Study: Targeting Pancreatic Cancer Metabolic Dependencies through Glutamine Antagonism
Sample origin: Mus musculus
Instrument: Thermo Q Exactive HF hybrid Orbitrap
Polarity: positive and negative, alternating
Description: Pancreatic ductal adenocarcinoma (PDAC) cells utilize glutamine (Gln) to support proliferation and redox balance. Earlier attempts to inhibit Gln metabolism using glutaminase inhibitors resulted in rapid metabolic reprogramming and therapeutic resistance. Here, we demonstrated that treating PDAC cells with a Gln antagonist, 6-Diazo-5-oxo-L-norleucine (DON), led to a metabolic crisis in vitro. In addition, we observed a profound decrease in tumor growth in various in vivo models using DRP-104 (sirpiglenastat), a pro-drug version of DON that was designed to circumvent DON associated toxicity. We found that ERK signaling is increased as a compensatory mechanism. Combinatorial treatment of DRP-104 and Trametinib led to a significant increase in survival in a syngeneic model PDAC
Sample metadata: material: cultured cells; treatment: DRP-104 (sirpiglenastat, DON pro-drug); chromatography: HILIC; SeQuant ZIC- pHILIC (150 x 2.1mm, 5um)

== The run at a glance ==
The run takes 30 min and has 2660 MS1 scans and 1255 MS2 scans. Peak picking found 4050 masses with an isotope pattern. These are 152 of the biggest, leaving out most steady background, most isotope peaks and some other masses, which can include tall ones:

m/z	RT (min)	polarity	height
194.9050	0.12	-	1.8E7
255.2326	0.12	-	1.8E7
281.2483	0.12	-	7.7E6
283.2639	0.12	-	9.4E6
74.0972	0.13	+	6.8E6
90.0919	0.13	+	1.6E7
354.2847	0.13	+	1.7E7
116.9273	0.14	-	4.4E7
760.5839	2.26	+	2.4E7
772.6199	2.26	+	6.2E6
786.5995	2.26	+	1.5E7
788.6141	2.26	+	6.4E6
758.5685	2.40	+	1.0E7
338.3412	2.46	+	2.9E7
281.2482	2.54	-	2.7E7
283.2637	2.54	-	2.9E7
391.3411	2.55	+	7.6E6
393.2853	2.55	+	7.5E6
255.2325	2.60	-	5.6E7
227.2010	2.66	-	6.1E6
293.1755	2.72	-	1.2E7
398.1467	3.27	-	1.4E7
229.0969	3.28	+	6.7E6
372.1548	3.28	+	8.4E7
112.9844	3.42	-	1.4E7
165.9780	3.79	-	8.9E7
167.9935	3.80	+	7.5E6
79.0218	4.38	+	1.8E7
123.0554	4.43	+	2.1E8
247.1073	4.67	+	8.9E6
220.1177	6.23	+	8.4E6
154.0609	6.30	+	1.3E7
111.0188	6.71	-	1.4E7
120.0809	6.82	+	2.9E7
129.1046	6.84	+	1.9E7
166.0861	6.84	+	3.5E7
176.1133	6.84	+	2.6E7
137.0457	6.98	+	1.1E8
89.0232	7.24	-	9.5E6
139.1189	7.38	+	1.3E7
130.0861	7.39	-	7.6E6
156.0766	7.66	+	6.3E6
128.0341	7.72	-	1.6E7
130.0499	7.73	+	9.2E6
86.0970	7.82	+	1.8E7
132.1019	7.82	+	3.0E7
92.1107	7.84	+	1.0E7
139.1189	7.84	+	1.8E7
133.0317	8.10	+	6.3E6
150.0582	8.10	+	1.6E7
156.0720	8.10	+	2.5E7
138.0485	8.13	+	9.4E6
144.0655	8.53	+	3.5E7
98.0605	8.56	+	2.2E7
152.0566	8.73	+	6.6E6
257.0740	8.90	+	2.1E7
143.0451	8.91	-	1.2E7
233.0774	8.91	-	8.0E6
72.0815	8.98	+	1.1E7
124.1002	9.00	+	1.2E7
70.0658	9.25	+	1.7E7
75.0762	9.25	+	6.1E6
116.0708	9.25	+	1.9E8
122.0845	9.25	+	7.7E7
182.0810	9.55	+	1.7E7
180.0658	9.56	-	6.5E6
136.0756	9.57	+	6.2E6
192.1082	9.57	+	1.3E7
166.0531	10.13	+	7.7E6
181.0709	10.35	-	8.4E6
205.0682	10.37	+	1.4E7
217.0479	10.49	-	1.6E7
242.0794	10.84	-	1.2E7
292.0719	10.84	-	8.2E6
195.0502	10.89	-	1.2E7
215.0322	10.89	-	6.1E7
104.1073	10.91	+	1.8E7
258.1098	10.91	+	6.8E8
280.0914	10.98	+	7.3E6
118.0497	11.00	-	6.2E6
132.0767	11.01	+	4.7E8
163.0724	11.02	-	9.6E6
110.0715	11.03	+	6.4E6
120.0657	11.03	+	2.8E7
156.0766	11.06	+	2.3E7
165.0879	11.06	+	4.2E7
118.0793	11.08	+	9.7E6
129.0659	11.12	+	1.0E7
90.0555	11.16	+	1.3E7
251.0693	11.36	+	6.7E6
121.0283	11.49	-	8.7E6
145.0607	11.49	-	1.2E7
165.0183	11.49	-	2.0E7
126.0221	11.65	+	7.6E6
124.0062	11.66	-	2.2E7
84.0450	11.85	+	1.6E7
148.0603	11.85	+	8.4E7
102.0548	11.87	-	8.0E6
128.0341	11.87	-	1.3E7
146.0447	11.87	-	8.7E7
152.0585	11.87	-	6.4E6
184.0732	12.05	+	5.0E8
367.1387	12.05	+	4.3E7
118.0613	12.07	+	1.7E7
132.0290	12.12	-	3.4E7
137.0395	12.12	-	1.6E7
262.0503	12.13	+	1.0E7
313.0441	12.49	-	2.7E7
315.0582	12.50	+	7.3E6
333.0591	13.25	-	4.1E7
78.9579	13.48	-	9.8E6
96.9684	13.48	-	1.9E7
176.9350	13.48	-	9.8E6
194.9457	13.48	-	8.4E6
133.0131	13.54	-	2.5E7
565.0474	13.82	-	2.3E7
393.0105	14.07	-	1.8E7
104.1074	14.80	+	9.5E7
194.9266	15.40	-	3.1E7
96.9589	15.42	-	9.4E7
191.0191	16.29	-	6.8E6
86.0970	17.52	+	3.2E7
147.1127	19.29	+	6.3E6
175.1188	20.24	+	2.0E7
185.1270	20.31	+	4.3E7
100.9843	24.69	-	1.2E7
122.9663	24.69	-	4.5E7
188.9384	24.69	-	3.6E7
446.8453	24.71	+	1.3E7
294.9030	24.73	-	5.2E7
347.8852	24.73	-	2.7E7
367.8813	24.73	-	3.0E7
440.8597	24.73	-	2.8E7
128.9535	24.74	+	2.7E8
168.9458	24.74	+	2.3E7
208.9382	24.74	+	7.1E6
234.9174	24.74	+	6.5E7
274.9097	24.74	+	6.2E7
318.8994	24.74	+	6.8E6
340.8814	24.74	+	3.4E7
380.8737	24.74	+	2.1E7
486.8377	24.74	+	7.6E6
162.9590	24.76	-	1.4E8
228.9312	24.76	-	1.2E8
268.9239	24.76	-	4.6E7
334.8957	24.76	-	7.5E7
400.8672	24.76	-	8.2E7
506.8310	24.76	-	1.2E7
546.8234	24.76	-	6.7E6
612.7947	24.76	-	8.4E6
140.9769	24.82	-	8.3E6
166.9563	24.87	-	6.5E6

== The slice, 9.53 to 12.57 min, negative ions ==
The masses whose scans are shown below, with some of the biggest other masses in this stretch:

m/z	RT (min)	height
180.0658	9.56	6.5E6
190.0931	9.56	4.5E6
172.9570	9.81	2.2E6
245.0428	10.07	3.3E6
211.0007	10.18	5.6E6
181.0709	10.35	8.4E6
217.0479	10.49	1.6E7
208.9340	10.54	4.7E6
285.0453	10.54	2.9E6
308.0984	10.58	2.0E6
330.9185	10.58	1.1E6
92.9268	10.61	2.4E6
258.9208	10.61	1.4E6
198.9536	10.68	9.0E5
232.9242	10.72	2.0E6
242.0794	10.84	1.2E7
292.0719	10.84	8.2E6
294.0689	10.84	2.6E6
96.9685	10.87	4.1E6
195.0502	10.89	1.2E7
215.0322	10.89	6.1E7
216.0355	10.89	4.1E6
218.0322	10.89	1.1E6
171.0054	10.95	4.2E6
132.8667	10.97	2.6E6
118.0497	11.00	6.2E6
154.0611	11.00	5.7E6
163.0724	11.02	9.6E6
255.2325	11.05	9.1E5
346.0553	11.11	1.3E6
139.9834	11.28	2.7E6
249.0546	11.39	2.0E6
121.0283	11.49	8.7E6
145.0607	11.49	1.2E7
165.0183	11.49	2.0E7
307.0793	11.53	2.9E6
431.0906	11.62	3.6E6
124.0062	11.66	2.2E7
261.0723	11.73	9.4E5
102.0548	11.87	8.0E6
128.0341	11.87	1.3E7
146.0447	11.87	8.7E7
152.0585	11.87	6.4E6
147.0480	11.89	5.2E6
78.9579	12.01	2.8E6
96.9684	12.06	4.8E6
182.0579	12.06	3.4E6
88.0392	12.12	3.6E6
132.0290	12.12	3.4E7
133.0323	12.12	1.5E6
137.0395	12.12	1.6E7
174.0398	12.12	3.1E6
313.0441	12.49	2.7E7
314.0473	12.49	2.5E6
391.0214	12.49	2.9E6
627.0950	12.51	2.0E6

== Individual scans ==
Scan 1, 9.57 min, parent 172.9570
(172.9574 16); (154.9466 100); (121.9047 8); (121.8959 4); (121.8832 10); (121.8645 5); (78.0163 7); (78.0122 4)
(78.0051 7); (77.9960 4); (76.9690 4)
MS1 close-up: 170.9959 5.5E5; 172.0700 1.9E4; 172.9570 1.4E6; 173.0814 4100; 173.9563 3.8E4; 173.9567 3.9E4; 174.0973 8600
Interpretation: Likely inorganic or metal-containing ion. A better scan would help confirm this.

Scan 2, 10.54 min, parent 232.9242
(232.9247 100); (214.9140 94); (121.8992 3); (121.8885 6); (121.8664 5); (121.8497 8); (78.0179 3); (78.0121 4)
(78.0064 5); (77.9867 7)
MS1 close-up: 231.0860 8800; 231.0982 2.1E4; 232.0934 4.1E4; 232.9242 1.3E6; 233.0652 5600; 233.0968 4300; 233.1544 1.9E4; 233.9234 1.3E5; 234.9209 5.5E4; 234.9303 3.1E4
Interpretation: Likely inorganic or metal-containing ion.

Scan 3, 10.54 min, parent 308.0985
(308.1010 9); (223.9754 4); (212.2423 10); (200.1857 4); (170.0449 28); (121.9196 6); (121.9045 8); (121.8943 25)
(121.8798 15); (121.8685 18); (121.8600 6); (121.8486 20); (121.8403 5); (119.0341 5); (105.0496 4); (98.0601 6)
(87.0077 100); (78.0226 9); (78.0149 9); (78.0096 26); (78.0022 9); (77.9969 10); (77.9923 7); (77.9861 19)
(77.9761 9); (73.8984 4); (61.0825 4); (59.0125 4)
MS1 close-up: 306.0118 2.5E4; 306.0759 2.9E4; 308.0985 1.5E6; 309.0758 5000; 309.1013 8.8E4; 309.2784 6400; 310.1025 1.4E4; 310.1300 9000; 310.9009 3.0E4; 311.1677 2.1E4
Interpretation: The ion is C11H18NO9-. A better scan would help confirm this.

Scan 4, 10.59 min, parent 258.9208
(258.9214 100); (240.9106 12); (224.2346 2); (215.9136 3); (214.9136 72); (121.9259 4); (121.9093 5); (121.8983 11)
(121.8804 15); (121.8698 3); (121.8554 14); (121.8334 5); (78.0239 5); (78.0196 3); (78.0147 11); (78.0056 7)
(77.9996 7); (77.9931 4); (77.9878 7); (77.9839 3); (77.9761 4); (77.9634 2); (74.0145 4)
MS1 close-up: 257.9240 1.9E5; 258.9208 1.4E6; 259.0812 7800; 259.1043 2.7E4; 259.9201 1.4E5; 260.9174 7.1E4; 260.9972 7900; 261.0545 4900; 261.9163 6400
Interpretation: Likely inorganic or metal-containing ion.

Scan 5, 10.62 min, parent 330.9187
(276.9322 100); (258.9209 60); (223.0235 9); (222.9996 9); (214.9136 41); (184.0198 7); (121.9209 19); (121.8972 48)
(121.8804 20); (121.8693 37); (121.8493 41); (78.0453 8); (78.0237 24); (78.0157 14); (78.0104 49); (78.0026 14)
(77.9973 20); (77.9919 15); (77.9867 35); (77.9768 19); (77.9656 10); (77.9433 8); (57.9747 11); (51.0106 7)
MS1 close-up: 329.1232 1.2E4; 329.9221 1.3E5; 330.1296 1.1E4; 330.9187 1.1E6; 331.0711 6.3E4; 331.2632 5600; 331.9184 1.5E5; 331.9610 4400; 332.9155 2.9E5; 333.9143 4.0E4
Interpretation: Likely inorganic or metal-containing ion.

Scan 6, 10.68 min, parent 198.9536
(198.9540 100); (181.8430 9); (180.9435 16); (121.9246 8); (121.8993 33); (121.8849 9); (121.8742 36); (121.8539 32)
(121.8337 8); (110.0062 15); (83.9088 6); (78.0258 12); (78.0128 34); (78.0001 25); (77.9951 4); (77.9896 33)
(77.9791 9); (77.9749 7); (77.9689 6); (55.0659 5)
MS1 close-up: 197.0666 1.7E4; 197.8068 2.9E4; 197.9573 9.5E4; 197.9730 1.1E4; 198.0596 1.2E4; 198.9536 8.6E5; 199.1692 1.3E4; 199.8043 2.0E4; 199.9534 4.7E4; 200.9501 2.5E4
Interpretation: Likely inorganic or metal-containing ion.

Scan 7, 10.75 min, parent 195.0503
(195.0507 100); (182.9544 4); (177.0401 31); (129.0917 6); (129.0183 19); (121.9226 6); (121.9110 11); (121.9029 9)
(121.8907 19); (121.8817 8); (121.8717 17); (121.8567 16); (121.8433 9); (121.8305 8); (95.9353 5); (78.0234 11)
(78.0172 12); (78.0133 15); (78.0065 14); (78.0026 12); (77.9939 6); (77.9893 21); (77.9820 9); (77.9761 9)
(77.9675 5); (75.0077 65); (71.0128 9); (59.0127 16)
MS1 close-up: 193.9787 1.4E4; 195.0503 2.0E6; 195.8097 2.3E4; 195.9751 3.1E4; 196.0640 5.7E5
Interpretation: Mass differences fit H2O to 177.0401. The ion is C6H11O7-. A better scan would help confirm this.

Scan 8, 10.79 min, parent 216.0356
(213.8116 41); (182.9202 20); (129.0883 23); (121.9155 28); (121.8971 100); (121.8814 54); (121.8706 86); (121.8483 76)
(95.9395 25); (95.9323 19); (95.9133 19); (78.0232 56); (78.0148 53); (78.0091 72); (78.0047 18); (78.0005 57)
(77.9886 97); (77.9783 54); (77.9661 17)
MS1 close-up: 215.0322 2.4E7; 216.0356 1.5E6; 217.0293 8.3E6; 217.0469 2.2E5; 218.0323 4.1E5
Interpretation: Likely inorganic or metal-containing ion.

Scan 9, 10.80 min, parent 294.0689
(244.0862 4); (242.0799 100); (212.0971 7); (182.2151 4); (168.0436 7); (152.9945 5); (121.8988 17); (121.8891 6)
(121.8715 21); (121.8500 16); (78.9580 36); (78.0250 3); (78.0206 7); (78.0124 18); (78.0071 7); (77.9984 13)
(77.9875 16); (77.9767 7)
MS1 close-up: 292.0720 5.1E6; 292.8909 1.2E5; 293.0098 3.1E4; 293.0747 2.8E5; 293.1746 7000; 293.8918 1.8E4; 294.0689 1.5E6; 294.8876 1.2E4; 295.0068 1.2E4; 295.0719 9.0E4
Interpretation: Tentative composition C8H20ClNO6P-. The selected precursor is its M+2 isotope peak.

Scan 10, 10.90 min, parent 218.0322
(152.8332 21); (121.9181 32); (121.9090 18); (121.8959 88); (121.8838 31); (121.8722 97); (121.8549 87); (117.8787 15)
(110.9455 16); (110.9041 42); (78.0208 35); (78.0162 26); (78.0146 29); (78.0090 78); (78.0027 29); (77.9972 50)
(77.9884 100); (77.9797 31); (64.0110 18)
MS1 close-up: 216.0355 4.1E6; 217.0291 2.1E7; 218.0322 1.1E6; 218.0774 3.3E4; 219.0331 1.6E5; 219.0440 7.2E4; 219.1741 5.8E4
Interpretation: Likely inorganic or metal-containing ion.

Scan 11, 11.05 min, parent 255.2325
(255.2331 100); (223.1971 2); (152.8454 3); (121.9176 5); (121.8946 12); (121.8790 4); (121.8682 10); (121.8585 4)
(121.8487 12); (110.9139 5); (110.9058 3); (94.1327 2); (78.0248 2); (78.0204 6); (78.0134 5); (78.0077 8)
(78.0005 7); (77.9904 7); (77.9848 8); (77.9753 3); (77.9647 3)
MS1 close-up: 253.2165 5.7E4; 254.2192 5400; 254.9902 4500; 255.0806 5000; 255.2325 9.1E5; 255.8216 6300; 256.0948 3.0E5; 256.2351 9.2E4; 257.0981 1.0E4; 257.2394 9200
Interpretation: Tentative composition C16H31O2-. A better scan would help confirm this.

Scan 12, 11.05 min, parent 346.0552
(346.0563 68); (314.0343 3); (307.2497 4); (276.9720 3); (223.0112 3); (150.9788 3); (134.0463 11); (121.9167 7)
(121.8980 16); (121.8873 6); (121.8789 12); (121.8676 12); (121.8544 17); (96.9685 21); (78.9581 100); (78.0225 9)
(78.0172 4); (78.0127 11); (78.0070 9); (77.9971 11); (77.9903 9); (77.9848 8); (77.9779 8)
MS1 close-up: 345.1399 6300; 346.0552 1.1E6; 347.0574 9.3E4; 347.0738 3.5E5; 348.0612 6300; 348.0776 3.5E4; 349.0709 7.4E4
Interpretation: The ion is C10H13N5O7P-.

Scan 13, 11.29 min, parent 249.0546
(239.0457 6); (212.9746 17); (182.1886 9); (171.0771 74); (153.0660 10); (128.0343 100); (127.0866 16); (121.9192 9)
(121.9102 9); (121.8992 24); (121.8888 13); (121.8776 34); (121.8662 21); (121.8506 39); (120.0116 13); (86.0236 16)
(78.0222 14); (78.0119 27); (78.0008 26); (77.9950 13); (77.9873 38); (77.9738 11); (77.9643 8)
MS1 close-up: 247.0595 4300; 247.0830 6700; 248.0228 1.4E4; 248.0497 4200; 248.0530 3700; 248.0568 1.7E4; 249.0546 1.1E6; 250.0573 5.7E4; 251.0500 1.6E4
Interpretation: Tentative composition C8H13N2O5S-. A better scan would help confirm this.

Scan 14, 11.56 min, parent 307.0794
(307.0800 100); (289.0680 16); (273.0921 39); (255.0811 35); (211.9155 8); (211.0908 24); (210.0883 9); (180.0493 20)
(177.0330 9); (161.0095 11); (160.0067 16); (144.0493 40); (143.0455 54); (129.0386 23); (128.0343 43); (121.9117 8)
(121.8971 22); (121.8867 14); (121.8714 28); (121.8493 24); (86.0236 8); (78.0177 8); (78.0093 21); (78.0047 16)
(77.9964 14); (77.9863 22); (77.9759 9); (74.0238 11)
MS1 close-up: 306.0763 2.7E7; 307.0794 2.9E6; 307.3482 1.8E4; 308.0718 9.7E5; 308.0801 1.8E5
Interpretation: Unknown.

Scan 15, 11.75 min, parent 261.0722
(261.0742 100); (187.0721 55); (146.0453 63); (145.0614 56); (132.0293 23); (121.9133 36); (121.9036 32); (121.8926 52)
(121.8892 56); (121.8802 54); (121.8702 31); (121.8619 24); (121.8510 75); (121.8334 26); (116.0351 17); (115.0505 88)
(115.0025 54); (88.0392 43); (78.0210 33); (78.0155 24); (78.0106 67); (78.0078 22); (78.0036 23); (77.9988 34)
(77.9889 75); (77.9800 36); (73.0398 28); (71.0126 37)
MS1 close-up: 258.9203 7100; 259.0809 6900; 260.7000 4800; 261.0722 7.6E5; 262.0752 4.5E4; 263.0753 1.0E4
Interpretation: Mass differences fit C2H2O3 to 187.0721.

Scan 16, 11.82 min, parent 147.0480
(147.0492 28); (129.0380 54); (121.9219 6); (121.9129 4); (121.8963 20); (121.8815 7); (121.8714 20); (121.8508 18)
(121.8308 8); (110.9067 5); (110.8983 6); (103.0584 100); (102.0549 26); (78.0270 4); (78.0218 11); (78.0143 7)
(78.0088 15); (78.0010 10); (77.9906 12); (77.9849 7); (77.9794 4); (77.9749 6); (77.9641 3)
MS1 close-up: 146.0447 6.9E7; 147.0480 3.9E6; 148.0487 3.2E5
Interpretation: Mass differences fit H2O to 129.0380, CO2 to 103.0584.

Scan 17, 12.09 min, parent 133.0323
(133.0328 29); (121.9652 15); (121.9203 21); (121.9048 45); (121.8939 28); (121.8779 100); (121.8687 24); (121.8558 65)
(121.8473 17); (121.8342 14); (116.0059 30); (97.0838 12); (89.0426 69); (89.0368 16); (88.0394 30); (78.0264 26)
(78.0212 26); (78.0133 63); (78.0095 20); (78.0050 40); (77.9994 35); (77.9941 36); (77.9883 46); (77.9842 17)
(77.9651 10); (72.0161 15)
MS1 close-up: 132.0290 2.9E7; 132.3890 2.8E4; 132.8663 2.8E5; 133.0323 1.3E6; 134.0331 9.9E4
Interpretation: Mass differences fit NH3 to 116.0059, CO2 to 89.0426.

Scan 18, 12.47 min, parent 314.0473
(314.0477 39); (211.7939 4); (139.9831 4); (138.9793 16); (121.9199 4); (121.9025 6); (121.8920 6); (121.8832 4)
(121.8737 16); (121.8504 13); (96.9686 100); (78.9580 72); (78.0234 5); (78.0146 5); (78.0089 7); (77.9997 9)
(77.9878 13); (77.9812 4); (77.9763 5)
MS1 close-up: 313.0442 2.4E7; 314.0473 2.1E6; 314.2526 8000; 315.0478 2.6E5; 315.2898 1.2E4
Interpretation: Likely inorganic or metal-containing ion.

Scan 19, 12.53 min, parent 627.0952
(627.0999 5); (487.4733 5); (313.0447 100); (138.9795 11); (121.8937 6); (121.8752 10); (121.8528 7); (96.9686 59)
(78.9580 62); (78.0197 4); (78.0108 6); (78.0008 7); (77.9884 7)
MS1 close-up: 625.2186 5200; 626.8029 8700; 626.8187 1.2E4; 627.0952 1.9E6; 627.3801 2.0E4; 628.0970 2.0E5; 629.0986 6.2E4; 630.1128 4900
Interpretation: The ion is C16H29N4O18P2-.

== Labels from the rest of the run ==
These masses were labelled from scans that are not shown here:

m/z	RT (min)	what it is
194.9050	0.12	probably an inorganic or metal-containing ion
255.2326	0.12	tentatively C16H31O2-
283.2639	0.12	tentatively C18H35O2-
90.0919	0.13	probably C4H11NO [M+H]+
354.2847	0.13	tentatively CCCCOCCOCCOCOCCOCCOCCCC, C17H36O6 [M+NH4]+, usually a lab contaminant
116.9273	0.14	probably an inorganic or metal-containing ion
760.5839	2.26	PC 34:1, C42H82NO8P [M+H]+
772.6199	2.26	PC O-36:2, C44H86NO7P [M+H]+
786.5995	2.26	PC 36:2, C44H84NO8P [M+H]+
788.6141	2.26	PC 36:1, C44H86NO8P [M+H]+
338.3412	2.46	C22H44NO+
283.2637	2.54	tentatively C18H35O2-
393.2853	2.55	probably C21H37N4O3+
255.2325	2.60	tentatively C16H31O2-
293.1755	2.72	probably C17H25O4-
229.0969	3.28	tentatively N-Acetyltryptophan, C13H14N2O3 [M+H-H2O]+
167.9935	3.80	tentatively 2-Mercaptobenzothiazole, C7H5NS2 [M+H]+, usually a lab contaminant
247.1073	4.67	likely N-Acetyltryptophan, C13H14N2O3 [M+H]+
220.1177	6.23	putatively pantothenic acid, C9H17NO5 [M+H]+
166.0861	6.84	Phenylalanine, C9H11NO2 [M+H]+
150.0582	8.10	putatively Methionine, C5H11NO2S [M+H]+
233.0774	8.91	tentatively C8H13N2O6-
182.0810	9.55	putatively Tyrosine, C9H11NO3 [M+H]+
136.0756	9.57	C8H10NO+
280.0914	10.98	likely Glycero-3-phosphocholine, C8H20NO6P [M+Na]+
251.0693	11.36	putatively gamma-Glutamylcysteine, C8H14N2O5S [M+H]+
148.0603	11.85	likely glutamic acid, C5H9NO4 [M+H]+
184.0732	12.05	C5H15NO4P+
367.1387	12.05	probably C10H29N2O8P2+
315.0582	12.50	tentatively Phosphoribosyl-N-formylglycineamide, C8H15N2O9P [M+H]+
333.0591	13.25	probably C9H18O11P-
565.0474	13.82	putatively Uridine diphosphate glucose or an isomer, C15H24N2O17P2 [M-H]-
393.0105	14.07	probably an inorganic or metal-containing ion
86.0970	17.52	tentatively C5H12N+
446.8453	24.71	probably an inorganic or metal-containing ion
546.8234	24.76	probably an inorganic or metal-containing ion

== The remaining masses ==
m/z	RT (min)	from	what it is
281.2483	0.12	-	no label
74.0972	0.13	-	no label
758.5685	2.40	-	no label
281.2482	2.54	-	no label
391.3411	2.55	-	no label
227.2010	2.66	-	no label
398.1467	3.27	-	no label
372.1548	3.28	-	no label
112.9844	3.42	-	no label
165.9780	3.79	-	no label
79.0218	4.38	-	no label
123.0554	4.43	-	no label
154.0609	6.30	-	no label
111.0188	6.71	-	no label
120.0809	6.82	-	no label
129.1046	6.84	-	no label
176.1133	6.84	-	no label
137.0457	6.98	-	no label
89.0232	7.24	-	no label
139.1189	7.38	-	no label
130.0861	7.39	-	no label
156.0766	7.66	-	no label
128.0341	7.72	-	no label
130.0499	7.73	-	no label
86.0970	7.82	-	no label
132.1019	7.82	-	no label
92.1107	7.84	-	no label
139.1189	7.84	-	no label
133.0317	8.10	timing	probably [M+H-NH3]+ of the molecule that gives 150.0582 (putatively Methionine)
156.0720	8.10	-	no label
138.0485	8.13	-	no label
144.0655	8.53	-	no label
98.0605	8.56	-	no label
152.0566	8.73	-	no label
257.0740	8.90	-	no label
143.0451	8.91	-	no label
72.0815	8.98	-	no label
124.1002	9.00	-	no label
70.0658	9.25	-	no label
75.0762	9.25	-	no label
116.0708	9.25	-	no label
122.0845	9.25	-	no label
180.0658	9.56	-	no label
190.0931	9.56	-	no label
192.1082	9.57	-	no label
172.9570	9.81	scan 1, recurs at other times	probably an inorganic or metal-containing ion (perhaps background, or a peak's tail)
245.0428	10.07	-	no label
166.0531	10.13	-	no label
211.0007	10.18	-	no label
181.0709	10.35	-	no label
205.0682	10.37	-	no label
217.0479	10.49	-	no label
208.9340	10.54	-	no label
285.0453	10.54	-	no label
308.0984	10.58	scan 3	probably C11H18NO9-
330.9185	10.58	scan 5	probably an inorganic or metal-containing ion
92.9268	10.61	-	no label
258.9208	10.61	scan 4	probably an inorganic or metal-containing ion
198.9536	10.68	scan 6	probably an inorganic or metal-containing ion
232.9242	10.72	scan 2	probably an inorganic or metal-containing ion
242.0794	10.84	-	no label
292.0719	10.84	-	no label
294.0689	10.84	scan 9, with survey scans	probably an isotope peak of 292.0719
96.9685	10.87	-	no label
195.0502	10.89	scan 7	probably C6H11O7-
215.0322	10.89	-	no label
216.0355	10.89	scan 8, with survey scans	probably an isotope peak of 215.0322
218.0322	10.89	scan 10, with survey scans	probably an isotope peak of 215.0322
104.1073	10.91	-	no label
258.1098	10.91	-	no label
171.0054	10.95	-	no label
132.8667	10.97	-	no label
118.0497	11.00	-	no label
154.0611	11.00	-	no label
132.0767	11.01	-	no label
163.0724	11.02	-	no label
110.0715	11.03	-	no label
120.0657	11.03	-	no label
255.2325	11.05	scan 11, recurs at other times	tentatively C16H31O2- (perhaps background, or a peak's tail)
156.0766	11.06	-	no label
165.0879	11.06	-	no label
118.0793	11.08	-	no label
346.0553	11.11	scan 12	probably C10H13N5O7P-
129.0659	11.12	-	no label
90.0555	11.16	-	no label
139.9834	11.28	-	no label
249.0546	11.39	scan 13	tentatively C8H13N2O5S-
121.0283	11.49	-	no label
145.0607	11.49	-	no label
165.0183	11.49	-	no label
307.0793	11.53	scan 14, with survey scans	probably an isotope peak of 306.0762
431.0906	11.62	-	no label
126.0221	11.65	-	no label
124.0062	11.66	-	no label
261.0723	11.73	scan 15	no label
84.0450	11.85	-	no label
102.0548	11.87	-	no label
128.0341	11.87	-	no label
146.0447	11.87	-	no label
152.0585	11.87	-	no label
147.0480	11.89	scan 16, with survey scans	probably an isotope peak of 146.0447
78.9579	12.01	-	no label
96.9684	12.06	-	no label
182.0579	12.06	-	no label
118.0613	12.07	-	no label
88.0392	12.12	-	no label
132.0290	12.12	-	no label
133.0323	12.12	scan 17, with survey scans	probably an isotope peak of 132.0290
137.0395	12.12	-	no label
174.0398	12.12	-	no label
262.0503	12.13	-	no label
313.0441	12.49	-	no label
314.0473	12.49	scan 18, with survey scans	probably an isotope peak of 313.0441
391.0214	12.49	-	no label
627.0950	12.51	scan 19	probably C16H29N4O18P2-
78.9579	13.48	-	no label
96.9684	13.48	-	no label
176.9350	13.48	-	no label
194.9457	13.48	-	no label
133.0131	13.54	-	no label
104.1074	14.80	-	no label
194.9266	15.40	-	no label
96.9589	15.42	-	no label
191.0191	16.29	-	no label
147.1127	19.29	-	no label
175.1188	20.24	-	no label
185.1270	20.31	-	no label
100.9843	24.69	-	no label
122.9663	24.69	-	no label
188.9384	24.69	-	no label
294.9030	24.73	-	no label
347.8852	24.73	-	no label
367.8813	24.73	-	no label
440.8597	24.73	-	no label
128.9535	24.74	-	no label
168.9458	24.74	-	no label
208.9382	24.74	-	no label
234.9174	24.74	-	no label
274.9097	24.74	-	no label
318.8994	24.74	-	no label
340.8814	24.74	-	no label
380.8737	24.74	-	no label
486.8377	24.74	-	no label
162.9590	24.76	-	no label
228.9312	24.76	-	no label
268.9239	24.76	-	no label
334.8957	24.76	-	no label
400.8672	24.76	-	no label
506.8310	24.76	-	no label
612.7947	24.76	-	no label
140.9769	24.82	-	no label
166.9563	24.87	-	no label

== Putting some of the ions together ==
- At 8.10 min, 2 masses probably come from one molecule, putatively Methionine (C5H11NO2S): 150.0582 [M+H]+ and 133.0317 [M+H-NH3]+.